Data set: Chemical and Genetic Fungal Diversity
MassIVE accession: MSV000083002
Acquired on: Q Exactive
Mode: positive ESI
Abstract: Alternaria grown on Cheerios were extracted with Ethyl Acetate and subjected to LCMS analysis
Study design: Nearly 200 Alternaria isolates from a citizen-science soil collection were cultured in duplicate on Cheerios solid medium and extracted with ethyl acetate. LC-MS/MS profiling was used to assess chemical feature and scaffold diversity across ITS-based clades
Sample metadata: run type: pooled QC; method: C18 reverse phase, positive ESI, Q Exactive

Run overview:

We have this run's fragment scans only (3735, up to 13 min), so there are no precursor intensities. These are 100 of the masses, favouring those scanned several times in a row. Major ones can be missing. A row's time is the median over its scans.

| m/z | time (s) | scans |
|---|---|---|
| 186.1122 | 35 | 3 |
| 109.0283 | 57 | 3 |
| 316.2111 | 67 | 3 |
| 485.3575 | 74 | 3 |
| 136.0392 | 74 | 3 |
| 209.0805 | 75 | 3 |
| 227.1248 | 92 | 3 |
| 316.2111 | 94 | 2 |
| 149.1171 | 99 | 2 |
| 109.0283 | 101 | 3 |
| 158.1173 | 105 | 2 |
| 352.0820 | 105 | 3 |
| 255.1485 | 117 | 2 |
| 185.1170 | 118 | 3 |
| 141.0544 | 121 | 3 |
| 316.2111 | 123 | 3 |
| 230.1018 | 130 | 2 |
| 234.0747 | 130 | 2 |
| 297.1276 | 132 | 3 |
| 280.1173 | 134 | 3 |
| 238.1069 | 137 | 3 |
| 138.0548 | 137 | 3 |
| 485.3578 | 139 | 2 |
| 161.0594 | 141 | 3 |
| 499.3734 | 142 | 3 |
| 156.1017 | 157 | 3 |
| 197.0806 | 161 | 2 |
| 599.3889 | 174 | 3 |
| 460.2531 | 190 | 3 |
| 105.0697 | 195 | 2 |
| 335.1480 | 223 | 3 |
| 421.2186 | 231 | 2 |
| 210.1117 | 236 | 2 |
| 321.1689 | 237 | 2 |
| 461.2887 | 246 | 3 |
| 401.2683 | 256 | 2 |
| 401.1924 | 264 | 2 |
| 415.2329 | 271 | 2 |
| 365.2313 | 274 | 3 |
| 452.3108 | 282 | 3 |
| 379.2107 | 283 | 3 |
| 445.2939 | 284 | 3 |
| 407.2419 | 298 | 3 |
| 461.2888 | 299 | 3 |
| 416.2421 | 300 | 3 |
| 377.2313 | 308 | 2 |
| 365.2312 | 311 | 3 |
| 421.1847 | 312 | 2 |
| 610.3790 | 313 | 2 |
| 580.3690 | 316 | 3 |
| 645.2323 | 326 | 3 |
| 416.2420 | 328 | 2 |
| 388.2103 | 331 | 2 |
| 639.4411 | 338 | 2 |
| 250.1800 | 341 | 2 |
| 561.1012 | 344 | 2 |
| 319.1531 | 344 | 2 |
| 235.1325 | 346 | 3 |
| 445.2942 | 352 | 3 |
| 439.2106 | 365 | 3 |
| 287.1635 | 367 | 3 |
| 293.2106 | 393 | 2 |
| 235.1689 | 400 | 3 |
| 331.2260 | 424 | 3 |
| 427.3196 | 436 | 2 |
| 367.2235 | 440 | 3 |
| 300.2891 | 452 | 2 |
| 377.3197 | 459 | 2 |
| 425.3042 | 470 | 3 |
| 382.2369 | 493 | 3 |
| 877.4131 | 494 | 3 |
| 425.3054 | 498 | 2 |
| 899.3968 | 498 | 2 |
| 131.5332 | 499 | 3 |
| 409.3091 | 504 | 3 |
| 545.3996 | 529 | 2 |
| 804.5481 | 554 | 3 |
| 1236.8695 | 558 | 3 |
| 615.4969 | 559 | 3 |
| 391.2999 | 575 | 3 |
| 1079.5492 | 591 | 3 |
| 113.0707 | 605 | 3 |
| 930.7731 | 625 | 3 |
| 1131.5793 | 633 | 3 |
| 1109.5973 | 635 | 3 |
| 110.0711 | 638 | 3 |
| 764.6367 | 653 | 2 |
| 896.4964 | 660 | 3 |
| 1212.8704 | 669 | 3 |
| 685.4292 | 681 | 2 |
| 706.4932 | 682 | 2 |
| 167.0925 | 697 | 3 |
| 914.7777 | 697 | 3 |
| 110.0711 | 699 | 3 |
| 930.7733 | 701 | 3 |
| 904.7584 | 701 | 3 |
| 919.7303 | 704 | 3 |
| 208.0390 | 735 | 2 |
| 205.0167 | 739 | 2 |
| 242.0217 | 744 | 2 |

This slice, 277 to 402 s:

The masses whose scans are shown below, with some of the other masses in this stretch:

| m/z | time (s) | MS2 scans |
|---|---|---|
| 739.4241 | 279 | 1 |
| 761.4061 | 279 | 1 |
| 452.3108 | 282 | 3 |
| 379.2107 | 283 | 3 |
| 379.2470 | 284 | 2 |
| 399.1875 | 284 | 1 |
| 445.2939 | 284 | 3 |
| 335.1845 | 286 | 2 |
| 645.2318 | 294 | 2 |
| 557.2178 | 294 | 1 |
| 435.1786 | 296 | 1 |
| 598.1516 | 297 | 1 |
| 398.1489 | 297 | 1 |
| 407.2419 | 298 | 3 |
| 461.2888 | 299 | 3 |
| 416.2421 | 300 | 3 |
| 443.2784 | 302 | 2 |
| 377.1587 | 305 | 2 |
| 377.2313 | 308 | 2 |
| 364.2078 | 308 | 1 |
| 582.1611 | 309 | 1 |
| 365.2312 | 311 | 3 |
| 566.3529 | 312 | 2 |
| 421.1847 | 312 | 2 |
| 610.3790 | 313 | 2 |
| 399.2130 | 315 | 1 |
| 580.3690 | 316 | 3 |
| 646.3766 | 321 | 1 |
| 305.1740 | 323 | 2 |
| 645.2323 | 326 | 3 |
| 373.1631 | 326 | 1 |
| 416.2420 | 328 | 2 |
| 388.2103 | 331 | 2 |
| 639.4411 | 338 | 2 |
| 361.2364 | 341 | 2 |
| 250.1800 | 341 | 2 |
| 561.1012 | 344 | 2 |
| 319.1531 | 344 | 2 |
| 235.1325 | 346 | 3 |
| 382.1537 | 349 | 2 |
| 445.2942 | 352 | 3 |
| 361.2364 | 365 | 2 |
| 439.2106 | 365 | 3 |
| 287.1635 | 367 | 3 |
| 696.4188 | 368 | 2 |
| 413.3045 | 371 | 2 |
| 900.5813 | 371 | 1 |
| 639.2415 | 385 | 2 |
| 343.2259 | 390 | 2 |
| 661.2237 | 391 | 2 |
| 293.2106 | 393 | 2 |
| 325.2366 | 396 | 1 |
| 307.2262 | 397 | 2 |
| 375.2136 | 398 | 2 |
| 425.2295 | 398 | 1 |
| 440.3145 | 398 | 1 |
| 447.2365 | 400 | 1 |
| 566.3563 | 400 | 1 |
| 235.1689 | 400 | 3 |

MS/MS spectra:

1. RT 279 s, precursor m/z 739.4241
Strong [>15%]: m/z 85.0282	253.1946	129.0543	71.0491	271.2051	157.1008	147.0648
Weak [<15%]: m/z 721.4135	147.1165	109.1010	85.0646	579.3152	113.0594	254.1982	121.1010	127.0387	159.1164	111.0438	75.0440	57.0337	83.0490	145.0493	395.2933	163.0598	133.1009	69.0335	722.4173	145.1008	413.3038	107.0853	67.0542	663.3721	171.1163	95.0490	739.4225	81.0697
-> [M+H]+ of C39H62O13; a weak lead is CC1OC(OC2C(OC3CCC4(C)C(=CCC5C4CCC4(C)C5CC5OC6(CCC(CO)CO6)C(C)C54)C3)OC(CO)C(O)C2O)C(O)C(O)C1O or something close to it. Likely class: Steroids and steroid derivatives.
Annotated peaks:
  57.0337 C3H5O+
  67.0542 C5H7+
  69.0335 C4H5O+
  71.0491 C4H7O+
  75.0440 C3H7O2+
  83.0490 C5H7O+
  85.0282 C4H5O2+
  85.0646 C5H9O+
  95.0490 C6H7O+
  107.0853 C8H11+
  109.1010 C8H13+
  111.0438 C6H7O2+
  113.0594 C6H9O2+
  121.1010 C9H13+
  127.0387 C6H7O3+
  129.0543 C6H9O3+
  133.1009 C10H13+
  145.0493 C6H9O4+
  145.1008 C11H13+
  147.0648 C6H11O4+
  147.1165 C11H15+
  157.1008 C12H13+
  159.1164 C12H15+
  163.0598 C6H11O5+
  171.1163 C13H15+
  253.1946 C19H25+
  271.2051 C19H27O+
  395.2933 C27H39O2+
  413.3038 C27H41O3+
  579.3152 C31H47O10+ (C8H16O3 lost)
  663.3721 C36H55O11+ (C3H8O2 lost)
  721.4135 C39H61O12+ (H2O lost)
  739.4225 C39H63O13+ precursor

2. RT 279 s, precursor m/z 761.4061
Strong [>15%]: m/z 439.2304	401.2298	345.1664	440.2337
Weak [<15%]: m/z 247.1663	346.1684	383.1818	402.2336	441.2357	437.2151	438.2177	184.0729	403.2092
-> Comes out with scan 1, and together they fit one molecule, C39H62O13, as [M+H]+ there and [M+Na]+ here. [M+Na]+ of C39H62O13; a weak lead is CC1OC(OC2C(OC3CCC4(C)C(=CCC5C4CCC4(C)C5CC5OC6(CCC(CO)CO6)C(C)C54)C3)OC(CO)C(O)C2O)C(O)C(O)C1O or something close to it. Likely class: Steroids and steroid derivatives. Another ion of the same compound would help confirm this.
Annotated peaks:
  247.1663 C14H24NaO2+
  345.1664 C18H26NaO5+
  383.1818 C21H28NaO5+
  401.2298 C22H34NaO5+

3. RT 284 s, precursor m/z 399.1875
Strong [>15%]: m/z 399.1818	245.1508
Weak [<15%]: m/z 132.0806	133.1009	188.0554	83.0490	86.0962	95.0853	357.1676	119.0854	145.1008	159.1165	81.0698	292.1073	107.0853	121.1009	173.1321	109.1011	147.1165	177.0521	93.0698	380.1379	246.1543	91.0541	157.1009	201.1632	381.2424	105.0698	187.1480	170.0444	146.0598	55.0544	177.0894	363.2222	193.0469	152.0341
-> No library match. No confident formula. By mass alone: 173.1321 C13H17+, 170.0444 C7H8NO4+, 159.1165 C12H15+, 157.1009 C12H13+, 147.1165 C11H15+, 145.1008 C11H13+, 133.1009 C10H13+, 132.0806 C9H10N+, 121.1009 C9H13+, 119.0854 C9H11+, 109.1011 C8H13+, 107.0853 C8H11+, 105.0698 C8H9+, 95.0853 C7H11+, 93.0698 C7H9+, 91.0541 C7H7+, 86.0962 C5H12N+, 83.0490 C5H7O+, 81.0698 C6H9+, 55.0544 C4H7+. Possible markers: 86.0962 (leucine or isoleucine immonium).

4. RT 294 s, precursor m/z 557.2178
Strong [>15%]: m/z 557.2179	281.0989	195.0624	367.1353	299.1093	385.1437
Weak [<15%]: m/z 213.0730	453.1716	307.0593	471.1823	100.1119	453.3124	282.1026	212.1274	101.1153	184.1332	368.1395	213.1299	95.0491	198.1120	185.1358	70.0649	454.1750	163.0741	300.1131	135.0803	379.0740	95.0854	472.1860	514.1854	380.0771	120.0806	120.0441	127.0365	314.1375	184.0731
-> [M+Na]+ of C24H38O13, probably CC(O)CC(=O)OC(C)CC(=O)OC(C)CC(=O)OC(C)CC(=O)OC(C)CC(=O)OC(C)CC(=O)O. Likely class: Carboxylic acids and derivatives.
Annotated peaks:
  95.0491 C6H7O+
  195.0624 C8H12NaO4+
  213.0730 C8H14NaO5+
  281.0989 C12H18NaO6+
  299.1093 C12H20NaO7+
  367.1353 C16H24NaO8+ (C8H14O5 lost)
  453.1716 C20H30NaO10+ (C4H8O3 lost)
  471.1823 C20H32NaO11+ (C4H6O2 lost)
  557.2179 C24H38NaO13+ precursor
Chance of each structure for C24H38O13 [M+Na]+:
  CC(O)CC(=O)OC(C)CC(=O)OC(C)CC(=O)OC(C)CC(=O)OC(C)CC(=O)OC(C)CC(=O)O: 77%
  other: 23%

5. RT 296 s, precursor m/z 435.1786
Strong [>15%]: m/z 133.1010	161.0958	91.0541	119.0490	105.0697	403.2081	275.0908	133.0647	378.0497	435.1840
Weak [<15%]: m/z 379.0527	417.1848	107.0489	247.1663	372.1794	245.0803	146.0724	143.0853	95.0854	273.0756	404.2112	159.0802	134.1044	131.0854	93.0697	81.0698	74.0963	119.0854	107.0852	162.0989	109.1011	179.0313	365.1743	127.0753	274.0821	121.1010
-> Best ion formula, uncertain: C26H27O6+.
Annotated peaks:
  81.0698 C6H9+
  91.0541 C7H7+
  93.0697 C7H9+
  95.0854 C7H11+
  105.0697 C8H9+
  107.0489 C7H7O+
  107.0852 C8H11+
  109.1011 C8H13+
  119.0490 C8H7O+
  119.0854 C9H11+
  127.0753 C7H11O2+
  131.0854 C10H11+
  133.0647 C9H9O+
  133.1010 C10H13+
  143.0853 C11H11+
  159.0802 C11H11O+
  161.0958 C11H13O+
  245.0803 C14H13O4+ (C12H14O2 lost)
  273.0756 C15H13O5+ (C11H14O lost)
  275.0908 C15H15O5+ (C11H12O lost)
  365.1743 C23H25O4+ (C3H2O2 lost)
  435.1840 C26H27O6+ precursor

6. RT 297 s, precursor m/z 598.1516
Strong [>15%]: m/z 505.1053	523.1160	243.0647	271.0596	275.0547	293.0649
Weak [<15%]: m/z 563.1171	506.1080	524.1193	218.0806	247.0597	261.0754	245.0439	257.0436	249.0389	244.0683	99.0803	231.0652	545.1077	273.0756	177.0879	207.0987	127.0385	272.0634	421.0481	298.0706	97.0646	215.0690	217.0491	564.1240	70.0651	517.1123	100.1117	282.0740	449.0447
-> Best ion formula, uncertain: C29H28NO13+. A better scan would help confirm this.

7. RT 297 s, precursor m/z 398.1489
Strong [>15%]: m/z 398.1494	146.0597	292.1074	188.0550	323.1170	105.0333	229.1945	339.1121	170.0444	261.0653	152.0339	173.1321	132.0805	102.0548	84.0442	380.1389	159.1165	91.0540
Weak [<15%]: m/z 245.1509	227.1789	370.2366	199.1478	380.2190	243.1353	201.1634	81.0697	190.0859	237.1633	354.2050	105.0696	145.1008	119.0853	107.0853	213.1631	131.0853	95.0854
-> Tentatively benzomalvin E, CN1C(=O)c2ccccc2-n2c(nc3ccccc3c2=O)C1C(O)c1ccccc1 (C24H19N3O3, [M+H]+). Likely class: Pyrimidodiazepines.
Annotated peaks:
  81.0697 C6H9+
  84.0442 C4H6NO+
  91.0540 C7H7+
  95.0854 C7H11+
  102.0548 C4H8NO2+
  105.0333 C7H5O+
  105.0696 C8H9+
  107.0853 C8H11+
  119.0853 C9H11+
  131.0853 C10H11+
  132.0805 C9H10N+
  145.1008 C11H13+
  146.0597 C9H8NO+
  152.0339 C7H6NO3+
  190.0859 C11H12NO2+
  261.0653 C16H9N2O2+ (C8H11NO lost)
  292.1074 C17H14N3O2+ (C7H6O lost)
  323.1170 C22H15N2O+ (C2H5NO2 lost)
  339.1121 C22H15N2O2+ (C2H5NO lost)
  380.1389 C24H18N3O2+ (H2O lost)
  398.1494 C24H20N3O3+ precursor
Chance of each structure for C24H19N3O3 [M+H]+:
  benzomalvin E, CN1C(=O)c2ccccc2-n2c(nc3ccccc3c2=O)C1C(O)c1ccccc1: 60%
  other: 40%

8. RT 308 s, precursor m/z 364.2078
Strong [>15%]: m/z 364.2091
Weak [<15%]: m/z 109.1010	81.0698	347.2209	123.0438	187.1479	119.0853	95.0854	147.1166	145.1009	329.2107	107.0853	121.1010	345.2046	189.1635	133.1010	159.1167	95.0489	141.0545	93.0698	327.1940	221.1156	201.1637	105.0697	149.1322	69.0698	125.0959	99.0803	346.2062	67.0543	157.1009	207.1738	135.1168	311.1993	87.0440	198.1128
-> Best ion formula, uncertain: C18H31NNaO5+. A better scan would help confirm this.
Annotated peaks:
  67.0543 C5H7+
  69.0698 C5H9+
  81.0698 C6H9+
  87.0440 C4H7O2+
  93.0698 C7H9+
  95.0489 C6H7O+
  95.0854 C7H11+
  99.0803 C6H11O+
  105.0697 C8H9+
  107.0853 C8H11+
  109.1010 C8H13+
  119.0853 C9H11+
  121.1010 C9H13+
  123.0438 C7H7O2+
  125.0959 C8H13O+
  133.1010 C10H13+
  135.1168 C10H15+
  141.0545 C7H9O3+
  145.1009 C11H13+
  147.1166 C11H15+
  149.1322 C11H17+
  157.1009 C12H13+
  159.1167 C12H15+
  187.1479 C14H19+
  189.1635 C14H21+ (C4H10NNaO5 lost)
  198.1128 C10H16NO3+ (C8H15NaO2 lost)
  201.1637 C15H21+
  207.1738 C14H23O+ (C4H8NNaO4 lost)
  364.2091 C18H31NNaO5+ precursor

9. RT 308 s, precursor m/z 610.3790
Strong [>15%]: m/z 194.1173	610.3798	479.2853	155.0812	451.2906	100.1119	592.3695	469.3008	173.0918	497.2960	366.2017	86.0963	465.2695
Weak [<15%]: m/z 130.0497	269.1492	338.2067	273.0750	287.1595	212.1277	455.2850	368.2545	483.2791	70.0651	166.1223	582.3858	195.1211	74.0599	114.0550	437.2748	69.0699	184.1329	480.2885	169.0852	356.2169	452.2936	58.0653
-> Likely Destruxin C, CCC(C)C1NC(=O)C2CCCN2C(=O)C(CC(C)CO)OC(=O)CCNC(=O)C(C)N(C)C(=O)C(C(C)C)N(C)C1=O or a close isomer (C30H51N5O8, [M+H]+). Likely class: Peptidomimetics.
Annotated peaks:
  58.0653 C3H8N+
  69.0699 C5H9+
  70.0651 C4H8N+
  74.0599 C3H8NO+
  86.0963 C5H12N+
  100.1119 C6H14N+
  114.0550 C5H8NO2+
  130.0497 C5H8NO3+
  155.0812 C7H11N2O2+
  166.1223 C10H16NO+
  169.0852 C9H13O3+
  173.0918 C7H13N2O3+
  184.1329 C10H18NO2+
  194.1173 C11H16NO2+
  212.1277 C11H18NO3+
  269.1492 C13H21N2O4+
  273.0750 C15H13O5+
  287.1595 C13H23N2O5+
  338.2067 C17H28N3O4+
  356.2169 C17H30N3O5+
  366.2017 C18H28N3O5+
  368.2545 C19H34N3O4+
  437.2748 C22H37N4O5+ (C8H15NO3 lost)
  451.2906 C23H39N4O5+ (C7H13NO3 lost)
  455.2850 C22H39N4O6+ (C8H13NO2 lost)
  465.2695 C23H37N4O6+ (C7H15NO2 lost)
  469.3008 C23H41N4O6+ (C7H11NO2 lost)
  479.2853 C24H39N4O6+ (C6H13NO2 lost)
  483.2791 C23H39N4O7+ (C7H13NO lost)
  497.2960 C24H41N4O7+ (C6H11NO lost)
  582.3858 C29H52N5O7+ (CO lost)
  592.3695 C30H50N5O7+ (H2O lost)
  610.3798 C30H52N5O8+ precursor

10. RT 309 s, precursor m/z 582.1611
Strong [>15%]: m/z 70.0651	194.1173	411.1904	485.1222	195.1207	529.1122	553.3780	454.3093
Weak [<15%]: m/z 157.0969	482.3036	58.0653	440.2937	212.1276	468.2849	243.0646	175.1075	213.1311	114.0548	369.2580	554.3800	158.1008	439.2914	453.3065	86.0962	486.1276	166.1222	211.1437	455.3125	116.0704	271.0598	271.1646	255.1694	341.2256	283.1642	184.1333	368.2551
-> Best ion formula, uncertain: C29H28NO12+. A better scan would help confirm this.
Annotated peaks:
  194.1173 C11H16NO2+
  212.1276 C11H18NO3+
  243.0646 C14H11O4+
  485.1222 C28H21O8+
  529.1122 C29H21O10+ (2 H2O + NH3 lost)

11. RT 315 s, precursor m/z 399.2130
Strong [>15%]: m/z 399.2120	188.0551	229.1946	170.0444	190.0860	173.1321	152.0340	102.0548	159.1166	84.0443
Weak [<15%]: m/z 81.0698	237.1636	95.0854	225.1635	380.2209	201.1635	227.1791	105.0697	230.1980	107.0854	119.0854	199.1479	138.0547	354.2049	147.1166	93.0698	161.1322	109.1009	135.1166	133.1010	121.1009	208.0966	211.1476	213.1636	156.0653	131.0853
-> C22H32NaO5+; most likely C22H32O5 as [M+Na]+. No structure assigned. A better scan would help confirm this.
Annotated peaks:
  81.0698 C6H9+
  93.0698 C7H9+
  95.0854 C7H11+
  105.0697 C8H9+
  107.0854 C8H11+
  109.1009 C8H13+
  119.0854 C9H11+
  121.1009 C9H13+
  131.0853 C10H11+
  133.1010 C10H13+
  135.1166 C10H15+
  147.1166 C11H15+
  159.1166 C12H15+
  161.1322 C12H17+
  173.1321 C13H17+
  199.1479 C15H19+
  201.1635 C15H21+ (C7H11NaO5 lost)
  211.1476 C16H19+ (C6H13NaO5 lost)
  213.1636 C16H21+ (C6H11NaO5 lost)
  225.1635 C17H21+ (C5H11NaO5 lost)
  227.1791 C17H23+ (C5H9NaO5 lost)
  229.1946 C17H25+ (C5H7NaO5 lost)
  237.1636 C18H21+
  399.2120 C22H32NaO5+ precursor

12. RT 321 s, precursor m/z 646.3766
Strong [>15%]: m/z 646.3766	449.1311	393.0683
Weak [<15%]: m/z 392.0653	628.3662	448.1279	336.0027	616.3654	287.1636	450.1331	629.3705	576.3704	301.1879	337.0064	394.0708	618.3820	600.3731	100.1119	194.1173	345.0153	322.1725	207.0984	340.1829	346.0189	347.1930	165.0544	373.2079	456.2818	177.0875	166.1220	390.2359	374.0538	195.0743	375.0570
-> C31H53N5NaO8+; most likely C31H53N5O8 as [M+Na]+. No structure assigned.

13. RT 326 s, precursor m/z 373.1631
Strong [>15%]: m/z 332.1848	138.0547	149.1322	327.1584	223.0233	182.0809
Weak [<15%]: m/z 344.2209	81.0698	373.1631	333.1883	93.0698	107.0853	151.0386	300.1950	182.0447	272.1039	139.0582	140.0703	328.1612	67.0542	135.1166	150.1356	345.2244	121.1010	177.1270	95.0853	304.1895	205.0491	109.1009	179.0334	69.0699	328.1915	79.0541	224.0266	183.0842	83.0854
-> Best ion formula, uncertain: C21H25O6+. A better scan would help confirm this. Much of the strong signal is not assigned to this ion.

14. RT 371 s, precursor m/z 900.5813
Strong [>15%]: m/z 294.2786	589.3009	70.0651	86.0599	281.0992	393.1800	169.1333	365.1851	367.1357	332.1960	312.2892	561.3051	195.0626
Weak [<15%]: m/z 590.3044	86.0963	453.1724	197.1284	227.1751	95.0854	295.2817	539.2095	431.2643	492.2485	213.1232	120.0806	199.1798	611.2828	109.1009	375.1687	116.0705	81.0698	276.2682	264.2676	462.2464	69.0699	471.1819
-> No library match. No confident formula. By mass alone: 169.1333 C9H17N2O+, 120.0806 C8H10N+, 116.0705 C5H10NO2+, 109.1009 C8H13+, 95.0854 C7H11+, 86.0963 C5H12N+, 86.0599 C4H8NO+, 81.0698 C6H9+, 70.0651 C4H8N+, 69.0699 C5H9+. Possible markers: 70.0651 (proline immonium).

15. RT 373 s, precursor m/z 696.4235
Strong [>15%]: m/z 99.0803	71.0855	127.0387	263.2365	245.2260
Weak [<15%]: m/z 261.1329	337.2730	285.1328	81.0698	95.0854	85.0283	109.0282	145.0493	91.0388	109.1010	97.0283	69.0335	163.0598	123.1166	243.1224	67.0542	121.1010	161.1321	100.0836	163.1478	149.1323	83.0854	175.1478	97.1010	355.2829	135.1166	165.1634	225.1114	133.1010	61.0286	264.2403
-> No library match. Tentative formulas, best first: C44H58NO6+, score 0.26; C37H63NO9P+, score 0.20. By mass alone: 163.0598 C6H11O5+, 145.0493 C6H9O4+, 127.0387 C6H7O3+, 123.1166 C9H15+, 109.1010 C8H13+, 109.0282 C6H5O2+, 99.0803 C6H11O+, 97.0283 C5H5O2+, 95.0854 C7H11+, 91.0388 C3H7O3+, 85.0283 C4H5O2+, 81.0698 C6H9+, 71.0855 C5H11+, 69.0335 C4H5O+.

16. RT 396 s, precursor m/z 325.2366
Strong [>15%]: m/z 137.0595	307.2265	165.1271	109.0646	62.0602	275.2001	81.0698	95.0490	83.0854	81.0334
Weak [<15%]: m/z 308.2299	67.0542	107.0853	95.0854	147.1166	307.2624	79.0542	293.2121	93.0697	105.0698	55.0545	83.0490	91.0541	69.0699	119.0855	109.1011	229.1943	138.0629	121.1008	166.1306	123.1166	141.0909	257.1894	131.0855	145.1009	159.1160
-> C19H33O4+; most likely C19H32O4 as [M+H]+. No structure assigned.
Annotated peaks:
  55.0545 C4H7+
  67.0542 C5H7+
  69.0699 C5H9+
  79.0542 C6H7+
  81.0334 C5H5O+
  81.0698 C6H9+
  83.0490 C5H7O+
  83.0854 C6H11+
  91.0541 C7H7+
  93.0697 C7H9+
  95.0490 C6H7O+
  95.0854 C7H11+
  105.0698 C8H9+
  107.0853 C8H11+
  109.0646 C7H9O+
  109.1011 C8H13+
  119.0855 C9H11+
  137.0595 C8H9O2+ (C11H24O2 lost)
  147.1166 C11H15+ (C8H18O4 lost)
  165.1271 C11H17O+ (C8H16O3 lost)
  275.2001 C18H27O2+
  307.2265 C19H31O3+ (H2O lost)

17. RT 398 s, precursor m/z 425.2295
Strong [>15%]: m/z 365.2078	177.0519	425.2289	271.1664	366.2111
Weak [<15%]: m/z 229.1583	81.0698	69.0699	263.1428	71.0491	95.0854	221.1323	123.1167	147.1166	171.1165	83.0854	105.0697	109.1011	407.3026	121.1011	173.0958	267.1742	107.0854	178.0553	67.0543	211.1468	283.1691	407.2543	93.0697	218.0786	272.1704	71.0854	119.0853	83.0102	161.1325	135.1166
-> C24H34NaO5+; most likely C24H34O5 as [M+Na]+. No structure assigned.
Annotated peaks:
  69.0699 C5H9+
  71.0491 C4H7O+
  81.0698 C6H9+
  83.0854 C6H11+
  95.0854 C7H11+
  105.0697 C8H9+
  107.0854 C8H11+
  109.1011 C8H13+
  121.1011 C9H13+
  123.1167 C9H15+
  147.1166 C11H15+
  171.1165 C13H15+
  173.0958 C12H13O+
  177.0519 C8H10NaO3+
  221.1323 C17H17+
  229.1583 C16H21O+ (C8H13NaO4 lost)
  267.1742 C19H23O+ (C5H11NaO4 lost)
  271.1664 C16H24NaO2+ (C8H10O3 lost)
  365.2078 C22H30NaO3+ (C2H4O2 lost)
  425.2289 C24H34NaO5+ precursor

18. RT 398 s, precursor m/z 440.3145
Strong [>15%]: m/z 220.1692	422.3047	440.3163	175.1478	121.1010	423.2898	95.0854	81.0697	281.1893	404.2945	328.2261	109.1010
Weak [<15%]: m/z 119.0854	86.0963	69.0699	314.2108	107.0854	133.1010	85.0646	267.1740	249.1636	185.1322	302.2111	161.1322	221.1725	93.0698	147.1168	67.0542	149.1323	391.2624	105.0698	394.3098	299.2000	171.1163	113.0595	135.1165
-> Ion formula C28H42NO3+; adduct and structure open.
Annotated peaks:
  67.0542 C5H7+
  69.0699 C5H9+
  81.0697 C6H9+
  85.0646 C5H9O+
  86.0963 C5H12N+
  93.0698 C7H9+
  95.0854 C7H11+
  105.0698 C8H9+
  107.0854 C8H11+
  109.1010 C8H13+
  113.0595 C6H9O2+
  119.0854 C9H11+
  121.1010 C9H13+
  133.1010 C10H13+
  135.1165 C10H15+
  147.1168 C11H15+
  149.1323 C11H17+
  161.1322 C12H17+
  171.1163 C13H15+
  175.1478 C13H19+
  185.1322 C14H17+
  220.1692 C14H22NO+
  249.1636 C19H21+ (C9H21NO3 lost)
  267.1740 C19H23O+ (C9H19NO2 lost)
  281.1893 C20H25O+ (C8H17NO2 lost)
  299.2000 C20H27O2+ (C8H15NO lost)
  302.2111 C19H28NO2+ (C9H14O lost)
  314.2108 C20H28NO2+ (C8H14O lost)
  328.2261 C21H30NO2+ (C7H12O lost)
  391.2624 C27H35O2+
  394.3098 C27H40NO+ (CH2O2 lost)
  404.2945 C28H38NO+ (2 H2O lost)
  422.3047 C28H40NO2+ (H2O lost)
  423.2898 C28H39O3+ (NH3 lost)
  440.3163 C28H42NO3+ precursor

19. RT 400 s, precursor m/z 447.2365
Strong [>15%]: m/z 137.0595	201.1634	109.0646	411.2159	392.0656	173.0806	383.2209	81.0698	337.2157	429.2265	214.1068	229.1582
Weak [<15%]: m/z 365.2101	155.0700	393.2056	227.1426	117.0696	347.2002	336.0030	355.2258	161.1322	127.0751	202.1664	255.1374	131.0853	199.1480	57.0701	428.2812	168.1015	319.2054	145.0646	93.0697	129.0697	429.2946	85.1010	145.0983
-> Ion formula C25H35O7+; adduct and structure open.
Annotated peaks:
  57.0701 C4H9+
  81.0698 C6H9+
  85.1010 C6H13+
  93.0697 C7H9+
  109.0646 C7H9O+
  117.0696 C9H9+
  127.0751 C7H11O2+
  129.0697 C10H9+
  131.0853 C10H11+
  137.0595 C8H9O2+
  145.0646 C10H9O+
  155.0700 C8H11O3+
  161.1322 C12H17+
  173.0806 C8H13O4+
  199.1480 C15H19+
  201.1634 C15H21+
  227.1426 C16H19O+
  229.1582 C16H21O+
  255.1374 C17H19O2+ (C8H16O5 lost)
  319.2054 C23H27O+
  337.2157 C23H29O2+ (C2H6O5 lost)
  347.2002 C24H27O2+
  355.2258 C23H31O3+ (C2H4O4 lost)
  365.2101 C24H29O3+
  383.2209 C24H31O4+ (CH2O2 + H2O lost)
  393.2056 C25H29O4+ (3 H2O lost)
  411.2159 C25H31O5+ (2 H2O lost)
  429.2265 C25H33O6+ (H2O lost)

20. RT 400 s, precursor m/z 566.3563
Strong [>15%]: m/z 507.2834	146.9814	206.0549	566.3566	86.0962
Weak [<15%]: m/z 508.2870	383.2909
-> Ion formula C29H54NNaO6P+; adduct and structure open. Another ion of the same compound would help confirm this.
Annotated peaks:
  86.0962 C5H12N+
  146.9814 C2H5NaO4P+
  206.0549 C5H14NNaO4P+
  507.2834 C26H45NaO6P+ (C3H9N lost)
  566.3566 C29H54NNaO6P+ precursor

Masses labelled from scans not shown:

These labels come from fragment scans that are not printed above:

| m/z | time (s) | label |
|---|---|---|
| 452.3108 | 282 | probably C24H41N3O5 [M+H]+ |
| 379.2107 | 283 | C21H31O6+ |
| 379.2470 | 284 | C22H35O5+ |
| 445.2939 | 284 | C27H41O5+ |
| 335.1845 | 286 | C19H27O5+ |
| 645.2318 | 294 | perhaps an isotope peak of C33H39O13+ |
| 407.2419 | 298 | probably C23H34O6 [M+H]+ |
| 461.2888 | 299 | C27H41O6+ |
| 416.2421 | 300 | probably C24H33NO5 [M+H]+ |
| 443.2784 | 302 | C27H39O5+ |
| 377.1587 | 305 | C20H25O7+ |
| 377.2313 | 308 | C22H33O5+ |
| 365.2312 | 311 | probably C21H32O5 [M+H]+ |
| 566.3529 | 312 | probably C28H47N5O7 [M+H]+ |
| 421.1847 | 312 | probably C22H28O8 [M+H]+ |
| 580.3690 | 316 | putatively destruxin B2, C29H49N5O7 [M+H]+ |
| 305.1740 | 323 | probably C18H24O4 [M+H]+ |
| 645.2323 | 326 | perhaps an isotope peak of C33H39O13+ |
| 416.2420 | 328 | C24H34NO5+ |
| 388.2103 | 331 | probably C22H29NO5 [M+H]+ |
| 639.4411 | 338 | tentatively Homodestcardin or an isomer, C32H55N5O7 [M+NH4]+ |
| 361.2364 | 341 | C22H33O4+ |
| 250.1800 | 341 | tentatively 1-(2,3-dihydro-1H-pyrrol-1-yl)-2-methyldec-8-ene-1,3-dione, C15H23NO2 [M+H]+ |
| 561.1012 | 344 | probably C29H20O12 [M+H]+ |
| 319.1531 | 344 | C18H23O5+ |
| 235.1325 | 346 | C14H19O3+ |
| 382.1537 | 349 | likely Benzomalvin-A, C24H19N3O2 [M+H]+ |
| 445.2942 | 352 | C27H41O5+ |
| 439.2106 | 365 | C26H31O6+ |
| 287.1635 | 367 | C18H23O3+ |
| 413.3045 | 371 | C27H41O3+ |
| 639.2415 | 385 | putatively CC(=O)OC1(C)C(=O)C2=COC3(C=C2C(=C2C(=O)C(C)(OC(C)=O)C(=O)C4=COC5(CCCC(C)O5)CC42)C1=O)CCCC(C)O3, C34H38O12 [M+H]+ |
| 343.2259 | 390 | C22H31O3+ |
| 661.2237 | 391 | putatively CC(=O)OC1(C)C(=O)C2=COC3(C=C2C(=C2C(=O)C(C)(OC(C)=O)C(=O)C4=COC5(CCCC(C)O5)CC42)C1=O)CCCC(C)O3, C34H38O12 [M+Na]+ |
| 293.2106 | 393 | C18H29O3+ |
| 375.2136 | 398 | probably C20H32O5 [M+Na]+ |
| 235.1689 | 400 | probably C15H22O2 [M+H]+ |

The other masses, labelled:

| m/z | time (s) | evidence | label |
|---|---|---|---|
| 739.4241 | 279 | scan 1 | tentatively CC1OC(OC2C(OC3CCC4(C)C(=CCC5C4CCC4(C)C5CC5OC6(CCC(CO)CO6)C(C)C54)C3)OC(CO)C(O)C2O)C(O)C(O)C1O or an isomer, C39H62O13 [M+H]+ |
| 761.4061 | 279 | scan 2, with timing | probably [M+Na]+ of the molecule that gives 739.4241 (C39H62O13) |
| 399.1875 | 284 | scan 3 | not assigned |
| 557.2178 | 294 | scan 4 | likely CC(O)CC(=O)OC(C)CC(=O)OC(C)CC(=O)OC(C)CC(=O)OC(C)CC(=O)OC(C)CC(=O)O, C24H38O13 [M+Na]+, usually a lab contaminant |
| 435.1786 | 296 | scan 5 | tentatively C26H27O6+ |
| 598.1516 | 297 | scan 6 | tentatively C29H28NO13+ |
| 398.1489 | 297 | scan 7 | tentatively benzomalvin E, C24H19N3O3 [M+H]+ |
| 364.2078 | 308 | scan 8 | tentatively C18H31NNaO5+ |
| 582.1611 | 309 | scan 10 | tentatively C29H28NO12+ |
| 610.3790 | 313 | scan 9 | likely Destruxin C or an isomer, C30H51N5O8 [M+H]+ |
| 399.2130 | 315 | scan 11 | probably C22H32O5 [M+Na]+ |
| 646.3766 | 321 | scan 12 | probably C31H53N5O8 [M+Na]+ |
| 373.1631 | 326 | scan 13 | tentatively C21H25O6+ (the spectrum may be mixed) |
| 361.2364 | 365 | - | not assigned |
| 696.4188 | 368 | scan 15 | not assigned |
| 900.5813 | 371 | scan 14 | not assigned |
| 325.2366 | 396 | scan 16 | probably C19H32O4 [M+H]+ |
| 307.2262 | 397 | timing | probably [M+H-H2O]+ of the molecule that gives 325.2366 (C19H32O4) |
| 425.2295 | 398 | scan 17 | probably C24H34O5 [M+Na]+ |
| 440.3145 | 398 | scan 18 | C28H42NO3+ |
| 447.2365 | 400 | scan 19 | C25H35O7+ |
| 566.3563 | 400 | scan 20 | probably C29H54NNaO6P+ |

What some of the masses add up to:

- At 279 s, 2 masses probably come from one molecule, tentatively CC1OC(OC2C(OC3CCC4(C)C(=CCC5C4CCC4(C)C5CC5OC6(CCC(CO)CO6)C(C)C54)C3)OC(CO)C(O)C2O)C(O)C(O)C1O or an isomer (C39H62O13): 739.4241 [M+H]+ and 761.4061 [M+Na]+.
- At 396 s, 2 masses probably come from one molecule, C19H32O4: 325.2366 [M+H]+ and 307.2262 [M+H-H2O]+.